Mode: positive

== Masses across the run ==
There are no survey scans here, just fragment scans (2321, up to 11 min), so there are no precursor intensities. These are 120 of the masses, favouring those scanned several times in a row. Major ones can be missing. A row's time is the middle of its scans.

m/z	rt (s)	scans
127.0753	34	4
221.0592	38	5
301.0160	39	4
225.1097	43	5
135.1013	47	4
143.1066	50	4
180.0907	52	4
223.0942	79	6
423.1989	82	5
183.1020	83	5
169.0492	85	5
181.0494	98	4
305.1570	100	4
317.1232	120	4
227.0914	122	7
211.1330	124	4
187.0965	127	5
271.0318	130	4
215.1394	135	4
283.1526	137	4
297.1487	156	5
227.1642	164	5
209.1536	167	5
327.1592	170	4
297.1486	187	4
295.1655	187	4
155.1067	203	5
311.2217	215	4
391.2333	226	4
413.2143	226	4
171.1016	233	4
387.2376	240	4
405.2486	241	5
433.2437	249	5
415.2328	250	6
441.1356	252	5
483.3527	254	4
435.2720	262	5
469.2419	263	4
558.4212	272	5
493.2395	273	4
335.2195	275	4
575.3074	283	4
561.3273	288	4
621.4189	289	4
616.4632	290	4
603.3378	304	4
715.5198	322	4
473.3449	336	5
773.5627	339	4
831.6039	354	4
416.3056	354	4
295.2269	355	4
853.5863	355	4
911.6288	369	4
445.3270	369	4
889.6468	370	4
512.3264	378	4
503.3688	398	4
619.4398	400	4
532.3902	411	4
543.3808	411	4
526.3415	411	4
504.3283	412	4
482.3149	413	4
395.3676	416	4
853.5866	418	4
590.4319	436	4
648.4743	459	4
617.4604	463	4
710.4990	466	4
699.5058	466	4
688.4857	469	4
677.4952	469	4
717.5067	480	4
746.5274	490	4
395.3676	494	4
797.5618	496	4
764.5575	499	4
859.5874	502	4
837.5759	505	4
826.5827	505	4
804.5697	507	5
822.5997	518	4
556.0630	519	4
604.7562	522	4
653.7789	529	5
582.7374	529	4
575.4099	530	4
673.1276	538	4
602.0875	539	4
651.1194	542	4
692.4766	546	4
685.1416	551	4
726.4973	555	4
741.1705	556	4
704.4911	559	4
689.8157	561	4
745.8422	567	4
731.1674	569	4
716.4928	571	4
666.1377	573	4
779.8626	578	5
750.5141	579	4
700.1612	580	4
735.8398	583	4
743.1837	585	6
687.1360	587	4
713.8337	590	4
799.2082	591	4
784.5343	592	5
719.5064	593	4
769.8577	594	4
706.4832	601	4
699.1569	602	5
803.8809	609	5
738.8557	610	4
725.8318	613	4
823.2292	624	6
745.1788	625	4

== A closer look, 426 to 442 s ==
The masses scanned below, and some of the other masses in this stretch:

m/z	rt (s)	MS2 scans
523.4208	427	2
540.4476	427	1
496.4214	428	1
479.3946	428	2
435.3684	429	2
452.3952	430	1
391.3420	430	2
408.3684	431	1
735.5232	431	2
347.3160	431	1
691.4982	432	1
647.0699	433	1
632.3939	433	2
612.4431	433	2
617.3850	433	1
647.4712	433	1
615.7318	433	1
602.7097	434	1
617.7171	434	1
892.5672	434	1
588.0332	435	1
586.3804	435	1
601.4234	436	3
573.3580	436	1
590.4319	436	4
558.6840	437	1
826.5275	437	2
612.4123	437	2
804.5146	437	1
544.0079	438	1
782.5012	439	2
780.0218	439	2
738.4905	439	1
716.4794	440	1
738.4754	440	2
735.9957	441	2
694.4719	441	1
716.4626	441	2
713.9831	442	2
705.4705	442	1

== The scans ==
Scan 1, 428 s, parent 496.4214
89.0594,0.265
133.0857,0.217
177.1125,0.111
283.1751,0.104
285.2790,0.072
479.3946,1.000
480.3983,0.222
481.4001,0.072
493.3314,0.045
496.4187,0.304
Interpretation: [M+NH4]+ of C26H54O7; a weak lead is 3,6,9,12,15,18-Hexaoxadotriacontan-1-ol, CCCCCCCCCCCCCCOCCOCCOCCOCCOCCOCCO or something close to it. Likely class: Organooxygen compounds.
Annotated peaks: 496.4187 C26H58NO7+ precursor; 479.3946 C26H55O7+ (loss of NH3); 283.1751 C12H27O7+

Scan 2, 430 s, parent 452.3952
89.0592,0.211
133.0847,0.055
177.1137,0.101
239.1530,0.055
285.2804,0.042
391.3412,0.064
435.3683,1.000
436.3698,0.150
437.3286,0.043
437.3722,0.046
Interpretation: Ion formula probably C24H54NO6+. A better scan would help confirm this.
Annotated peaks: 435.3683 C24H51O6+ (loss of NH3); 391.3412 C22H47O5+ (loss of C2H7NO)
Ranked candidates for C24H50O6 [M+NH4]+: CCCCCCCCCCCCCCOCCOCCOCCOCCOCCO (0.25); not listed (0.75)

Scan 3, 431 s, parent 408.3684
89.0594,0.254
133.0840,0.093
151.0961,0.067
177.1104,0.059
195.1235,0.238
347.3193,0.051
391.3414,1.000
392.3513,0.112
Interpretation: [M+NH4]+ of C22H46O5; a weak lead is 2-[2-[2-(2-tetradecoxyethoxy)ethoxy]ethoxy]ethanol, CCCCCCCCCCCCCCOCCOCCOCCOCCO or something close to it. Likely class: Organooxygen compounds. A better scan would help confirm this.
Annotated peaks: 391.3414 C22H47O5+ (loss of NH3); 151.0961 C6H15O4+

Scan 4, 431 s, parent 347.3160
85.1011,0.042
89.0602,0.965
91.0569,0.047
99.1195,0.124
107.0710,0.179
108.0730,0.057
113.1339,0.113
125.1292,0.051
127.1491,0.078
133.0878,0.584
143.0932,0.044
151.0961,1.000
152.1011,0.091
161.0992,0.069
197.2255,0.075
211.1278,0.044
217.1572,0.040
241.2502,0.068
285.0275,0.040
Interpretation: Ion C20H43O4+, likely [M+H]+ of C20H42O4; structure open. A better scan would help confirm this.
Annotated peaks: 197.2255 C14H29+; 151.0961 C6H15O4+; 107.0710 C4H11O3+; 85.1011 C6H13+
Ranked candidates for C20H42O4 [M+H]+: 2-[2-(2-tetradecoxyethoxy)ethoxy]ethanol, CCCCCCCCCCCCCCOCCOCCOCCO (0.35); 1-[2-[2-(2-hexoxyethoxy)ethoxy]ethoxy]octane, CCCCCCCCOCCOCCOCCOCCCCCC (0.03); not listed (0.62)

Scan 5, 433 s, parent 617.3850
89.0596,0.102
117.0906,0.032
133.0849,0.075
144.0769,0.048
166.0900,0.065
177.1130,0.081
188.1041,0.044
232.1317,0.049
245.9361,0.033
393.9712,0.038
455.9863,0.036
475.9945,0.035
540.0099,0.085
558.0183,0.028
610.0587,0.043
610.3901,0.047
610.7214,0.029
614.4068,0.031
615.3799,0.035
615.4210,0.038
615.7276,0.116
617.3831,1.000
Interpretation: By mass alone: 144.0769 C5H10N3O2+, 117.0906 C6H13O2+, 89.0596 C4H9O2+. No confident formula. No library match.

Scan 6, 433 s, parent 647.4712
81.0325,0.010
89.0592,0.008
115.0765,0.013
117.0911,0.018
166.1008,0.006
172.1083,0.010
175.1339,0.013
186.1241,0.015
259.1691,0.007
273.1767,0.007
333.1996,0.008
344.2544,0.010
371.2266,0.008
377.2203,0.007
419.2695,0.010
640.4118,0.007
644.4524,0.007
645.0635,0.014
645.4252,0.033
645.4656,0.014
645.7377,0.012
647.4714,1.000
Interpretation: By mass alone: 117.0911 C6H13O2+, 89.0592 C4H9O2+. No confident formula. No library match.

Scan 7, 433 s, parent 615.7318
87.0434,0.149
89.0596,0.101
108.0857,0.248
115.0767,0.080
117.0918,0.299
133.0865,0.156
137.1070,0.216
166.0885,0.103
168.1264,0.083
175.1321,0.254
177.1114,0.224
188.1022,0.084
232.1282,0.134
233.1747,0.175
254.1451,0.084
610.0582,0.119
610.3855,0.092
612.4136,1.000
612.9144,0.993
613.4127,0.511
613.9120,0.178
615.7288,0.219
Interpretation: By mass alone: 137.1070 C8H13N2+, 89.0596 C4H9O2+, 87.0434 C4H7O2+. No confident formula. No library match.

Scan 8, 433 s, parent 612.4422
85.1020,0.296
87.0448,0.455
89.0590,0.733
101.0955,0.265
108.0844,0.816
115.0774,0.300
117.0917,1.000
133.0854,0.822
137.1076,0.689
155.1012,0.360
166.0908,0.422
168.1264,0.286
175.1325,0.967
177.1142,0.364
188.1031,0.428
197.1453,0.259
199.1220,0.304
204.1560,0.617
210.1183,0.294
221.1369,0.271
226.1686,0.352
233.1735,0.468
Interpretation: By mass alone: 137.1076 C8H13N2+, 89.0590 C4H9O2+. No confident formula. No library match.

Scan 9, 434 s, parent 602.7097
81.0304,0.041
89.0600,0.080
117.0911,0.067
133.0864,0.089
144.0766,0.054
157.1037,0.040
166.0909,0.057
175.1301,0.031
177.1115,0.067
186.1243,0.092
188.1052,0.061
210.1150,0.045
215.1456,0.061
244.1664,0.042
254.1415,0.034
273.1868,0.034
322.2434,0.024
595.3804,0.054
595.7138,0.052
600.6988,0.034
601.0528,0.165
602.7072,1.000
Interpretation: By mass alone: 144.0766 C5H10N3O2+, 117.0911 C6H13O2+, 89.0600 C4H9O2+. No confident formula. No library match.

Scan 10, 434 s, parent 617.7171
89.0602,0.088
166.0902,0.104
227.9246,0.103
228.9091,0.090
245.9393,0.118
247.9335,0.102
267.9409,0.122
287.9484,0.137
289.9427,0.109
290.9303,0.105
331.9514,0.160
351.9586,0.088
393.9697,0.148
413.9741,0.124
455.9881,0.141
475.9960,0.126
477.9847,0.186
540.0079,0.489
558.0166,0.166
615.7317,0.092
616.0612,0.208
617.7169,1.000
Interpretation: Likely inorganic or metal-containing ion. A better scan would help confirm this.

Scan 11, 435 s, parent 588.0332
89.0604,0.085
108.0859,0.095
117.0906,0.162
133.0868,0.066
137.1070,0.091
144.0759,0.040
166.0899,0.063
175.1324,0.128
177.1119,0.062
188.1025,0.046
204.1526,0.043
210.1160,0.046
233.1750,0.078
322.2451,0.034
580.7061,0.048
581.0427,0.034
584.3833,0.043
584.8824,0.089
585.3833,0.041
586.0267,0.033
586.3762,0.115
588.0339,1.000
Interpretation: By mass alone: 137.1070 C8H13N2+, 117.0906 C6H13O2+. No confident formula. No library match.

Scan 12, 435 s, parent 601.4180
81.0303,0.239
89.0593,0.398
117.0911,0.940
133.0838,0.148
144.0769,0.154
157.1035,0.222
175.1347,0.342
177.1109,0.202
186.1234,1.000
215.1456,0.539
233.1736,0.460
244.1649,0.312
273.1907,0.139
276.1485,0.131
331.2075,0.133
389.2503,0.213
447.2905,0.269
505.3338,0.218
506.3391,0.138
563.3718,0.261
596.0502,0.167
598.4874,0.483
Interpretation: By mass alone: 144.0769 C5H10N3O2+, 117.0911 C6H13O2+, 89.0593 C4H9O2+. No confident formula. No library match.

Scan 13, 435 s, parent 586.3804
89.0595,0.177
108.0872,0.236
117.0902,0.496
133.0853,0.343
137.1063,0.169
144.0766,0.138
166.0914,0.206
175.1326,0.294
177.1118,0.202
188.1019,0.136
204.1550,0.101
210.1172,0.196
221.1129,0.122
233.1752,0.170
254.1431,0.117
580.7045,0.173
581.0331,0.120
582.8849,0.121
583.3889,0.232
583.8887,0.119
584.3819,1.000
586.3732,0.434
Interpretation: Ion formula probably C27H56NO12+. The call may need more than this one scan.

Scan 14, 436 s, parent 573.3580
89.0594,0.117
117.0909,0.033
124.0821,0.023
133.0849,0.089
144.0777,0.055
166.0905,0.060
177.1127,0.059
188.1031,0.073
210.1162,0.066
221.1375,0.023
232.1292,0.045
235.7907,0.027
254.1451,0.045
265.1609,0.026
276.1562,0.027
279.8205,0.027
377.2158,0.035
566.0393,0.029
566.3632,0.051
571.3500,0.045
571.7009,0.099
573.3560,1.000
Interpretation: By mass alone: 117.0909 C6H13O2+, 89.0594 C4H9O2+. No confident formula. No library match.

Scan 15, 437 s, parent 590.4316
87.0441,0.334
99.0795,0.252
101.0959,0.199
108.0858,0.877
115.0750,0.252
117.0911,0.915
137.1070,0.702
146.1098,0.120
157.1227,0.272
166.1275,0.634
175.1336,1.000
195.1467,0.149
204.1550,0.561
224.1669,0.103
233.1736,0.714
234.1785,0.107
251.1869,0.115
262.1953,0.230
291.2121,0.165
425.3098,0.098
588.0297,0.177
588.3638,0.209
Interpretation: By mass alone: 157.1227 C9H17O2+, 137.1070 C8H13N2+, 117.0911 C6H13O2+, 115.0750 C6H11O2+, 101.0959 C6H13O+, 87.0441 C4H7O2+. No confident formula. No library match.

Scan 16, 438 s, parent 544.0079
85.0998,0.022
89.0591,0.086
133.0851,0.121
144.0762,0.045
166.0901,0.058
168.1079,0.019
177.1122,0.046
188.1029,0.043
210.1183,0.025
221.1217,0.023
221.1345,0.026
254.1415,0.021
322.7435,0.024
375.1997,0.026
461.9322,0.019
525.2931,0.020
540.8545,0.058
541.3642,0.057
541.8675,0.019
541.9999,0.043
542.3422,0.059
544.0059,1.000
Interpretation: By mass alone: 144.0762 C5H10N3O2+, 89.0591 C4H9O2+. No confident formula. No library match.

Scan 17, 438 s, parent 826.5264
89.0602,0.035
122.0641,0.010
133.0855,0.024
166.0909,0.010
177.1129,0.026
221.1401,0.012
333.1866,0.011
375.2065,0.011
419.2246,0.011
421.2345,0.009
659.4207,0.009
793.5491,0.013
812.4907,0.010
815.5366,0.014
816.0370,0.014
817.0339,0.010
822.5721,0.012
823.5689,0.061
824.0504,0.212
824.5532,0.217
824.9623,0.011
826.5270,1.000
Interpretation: By mass alone: 133.0855 C6H13O3+, 89.0602 C4H9O2+. No confident formula. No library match.

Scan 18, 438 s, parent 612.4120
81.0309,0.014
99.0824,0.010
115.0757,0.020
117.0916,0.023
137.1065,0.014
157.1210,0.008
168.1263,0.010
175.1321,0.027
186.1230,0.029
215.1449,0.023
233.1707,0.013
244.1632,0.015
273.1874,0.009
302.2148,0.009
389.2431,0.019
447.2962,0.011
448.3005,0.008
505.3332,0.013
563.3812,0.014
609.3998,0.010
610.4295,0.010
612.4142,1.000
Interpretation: By mass alone: 137.1065 C8H13N2+, 115.0757 C6H11O2+. No confident formula. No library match.

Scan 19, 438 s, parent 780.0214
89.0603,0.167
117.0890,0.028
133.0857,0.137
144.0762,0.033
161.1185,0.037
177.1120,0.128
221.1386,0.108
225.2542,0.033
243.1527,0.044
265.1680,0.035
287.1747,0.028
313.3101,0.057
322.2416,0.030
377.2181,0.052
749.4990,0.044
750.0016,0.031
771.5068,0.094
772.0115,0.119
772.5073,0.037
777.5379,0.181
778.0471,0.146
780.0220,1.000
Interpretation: By mass alone: 144.0762 C5H10N3O2+, 133.0857 C6H13O3+. No confident formula. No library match.

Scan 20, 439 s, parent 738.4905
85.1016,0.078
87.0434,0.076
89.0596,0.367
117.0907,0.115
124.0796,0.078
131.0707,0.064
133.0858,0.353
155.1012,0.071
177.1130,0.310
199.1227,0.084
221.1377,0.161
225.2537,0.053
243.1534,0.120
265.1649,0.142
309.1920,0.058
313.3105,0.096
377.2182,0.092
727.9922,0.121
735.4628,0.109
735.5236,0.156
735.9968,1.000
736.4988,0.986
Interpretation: By mass alone: 133.0858 C6H13O3+, 131.0707 C6H11O3+, 117.0907 C6H13O2+, 89.0596 C4H9O2+, 87.0434 C4H7O2+, 85.1016 C6H13+. No confident formula. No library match.

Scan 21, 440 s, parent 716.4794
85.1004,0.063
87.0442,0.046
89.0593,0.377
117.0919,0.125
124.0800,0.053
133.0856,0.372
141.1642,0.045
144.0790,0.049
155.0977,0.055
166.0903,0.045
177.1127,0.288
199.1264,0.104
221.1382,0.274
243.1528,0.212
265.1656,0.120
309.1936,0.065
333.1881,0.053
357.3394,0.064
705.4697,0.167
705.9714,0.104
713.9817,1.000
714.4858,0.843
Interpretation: By mass alone: 133.0856 C6H13O3+, 89.0593 C4H9O2+. No confident formula. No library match.

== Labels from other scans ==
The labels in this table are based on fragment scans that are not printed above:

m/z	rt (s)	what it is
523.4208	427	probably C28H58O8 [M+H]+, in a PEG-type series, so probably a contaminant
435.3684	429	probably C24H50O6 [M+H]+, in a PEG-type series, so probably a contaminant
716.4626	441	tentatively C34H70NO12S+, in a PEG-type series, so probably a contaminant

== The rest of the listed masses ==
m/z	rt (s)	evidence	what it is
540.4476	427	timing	probably [M+NH4]+ of the molecule that gives 523.4208 (C28H58O8), in a PEG-type series, so probably a contaminant
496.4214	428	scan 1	tentatively 3,6,9,12,15,18-Hexaoxadotriacontan-1-ol or an isomer, C26H54O7 [M+NH4]+, usually a lab contaminant
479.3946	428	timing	probably [M+H]+ of the molecule that gives 496.4214 (tentatively 3,6,9,12,15,18-Hexaoxadotriacontan-1-ol or an isomer), usually a lab contaminant
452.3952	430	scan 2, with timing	probably [M+NH4]+ of the molecule that gives 435.3684 (C24H50O6), in a PEG-type series, so probably a contaminant
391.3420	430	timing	probably [M+H]+ of the molecule that gives 408.3684 (C22H46O5), usually a lab contaminant
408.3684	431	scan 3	tentatively 2-[2-[2-(2-tetradecoxyethoxy)ethoxy]ethoxy]ethanol or an isomer, C22H46O5 [M+NH4]+, usually a lab contaminant
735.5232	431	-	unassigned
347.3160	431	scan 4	probably C20H42O4 [M+H]+, in a PEG-type series, so probably a contaminant
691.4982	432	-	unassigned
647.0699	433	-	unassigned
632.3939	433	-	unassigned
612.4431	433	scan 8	unassigned
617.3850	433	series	probably a PEG-type polymer or detergent, in a series with steps of C2H4O
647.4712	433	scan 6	unassigned
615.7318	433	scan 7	unassigned
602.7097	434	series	probably a PEG-type polymer or detergent, in a series with steps of C2H4O
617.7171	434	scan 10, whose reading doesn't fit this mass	unassigned
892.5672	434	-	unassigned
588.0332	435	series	probably a PEG-type polymer or detergent, in a series with steps of C2H4O
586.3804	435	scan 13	tentatively C27H56NO12+
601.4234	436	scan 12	unassigned
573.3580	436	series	probably a PEG-type polymer or detergent, in a series with steps of C2H4O
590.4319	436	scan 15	unassigned
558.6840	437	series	probably a PEG-type polymer or detergent, in a series with steps of C2H4O
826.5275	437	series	probably a PEG-type polymer or detergent, in a series with steps of C2H4O
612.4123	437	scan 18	unassigned
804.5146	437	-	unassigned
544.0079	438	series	probably a PEG-type polymer or detergent, in a series with steps of C2H4O
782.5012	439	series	probably a PEG-type polymer or detergent, in a series with steps of C2H4O
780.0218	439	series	probably a PEG-type polymer or detergent, in a series with steps of C2H4O
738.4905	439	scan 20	unassigned
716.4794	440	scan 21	unassigned
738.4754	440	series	probably a PEG-type polymer or detergent, in a series with steps of C2H4O
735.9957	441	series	probably a PEG-type polymer or detergent, in a series with steps of C2H4O
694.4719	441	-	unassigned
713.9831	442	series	probably a PEG-type polymer or detergent, in a series with steps of C2H4O
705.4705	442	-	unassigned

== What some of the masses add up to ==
- At 427 s, 2 masses probably come from one molecule, C28H58O8, in a PEG-type series, so probably a contaminant: 523.4208 [M+H]+ and 540.4476 [M+NH4]+.
- At 428 s, 2 masses probably come from one molecule, tentatively 3,6,9,12,15,18-Hexaoxadotriacontan-1-ol or an isomer (C26H54O7), usually a lab contaminant: 496.4214 [M+NH4]+ and 479.3946 [M+H]+.
- At 429 s, 2 masses probably come from one molecule, C24H50O6, in a PEG-type series, so probably a contaminant: 435.3684 [M+H]+ and 452.3952 [M+NH4]+.
- At 431 s, 2 masses probably come from one molecule, tentatively 2-[2-[2-(2-tetradecoxyethoxy)ethoxy]ethoxy]ethanol or an isomer (C22H46O5), usually a lab contaminant: 408.3684 [M+NH4]+ and 391.3420 [M+H]+.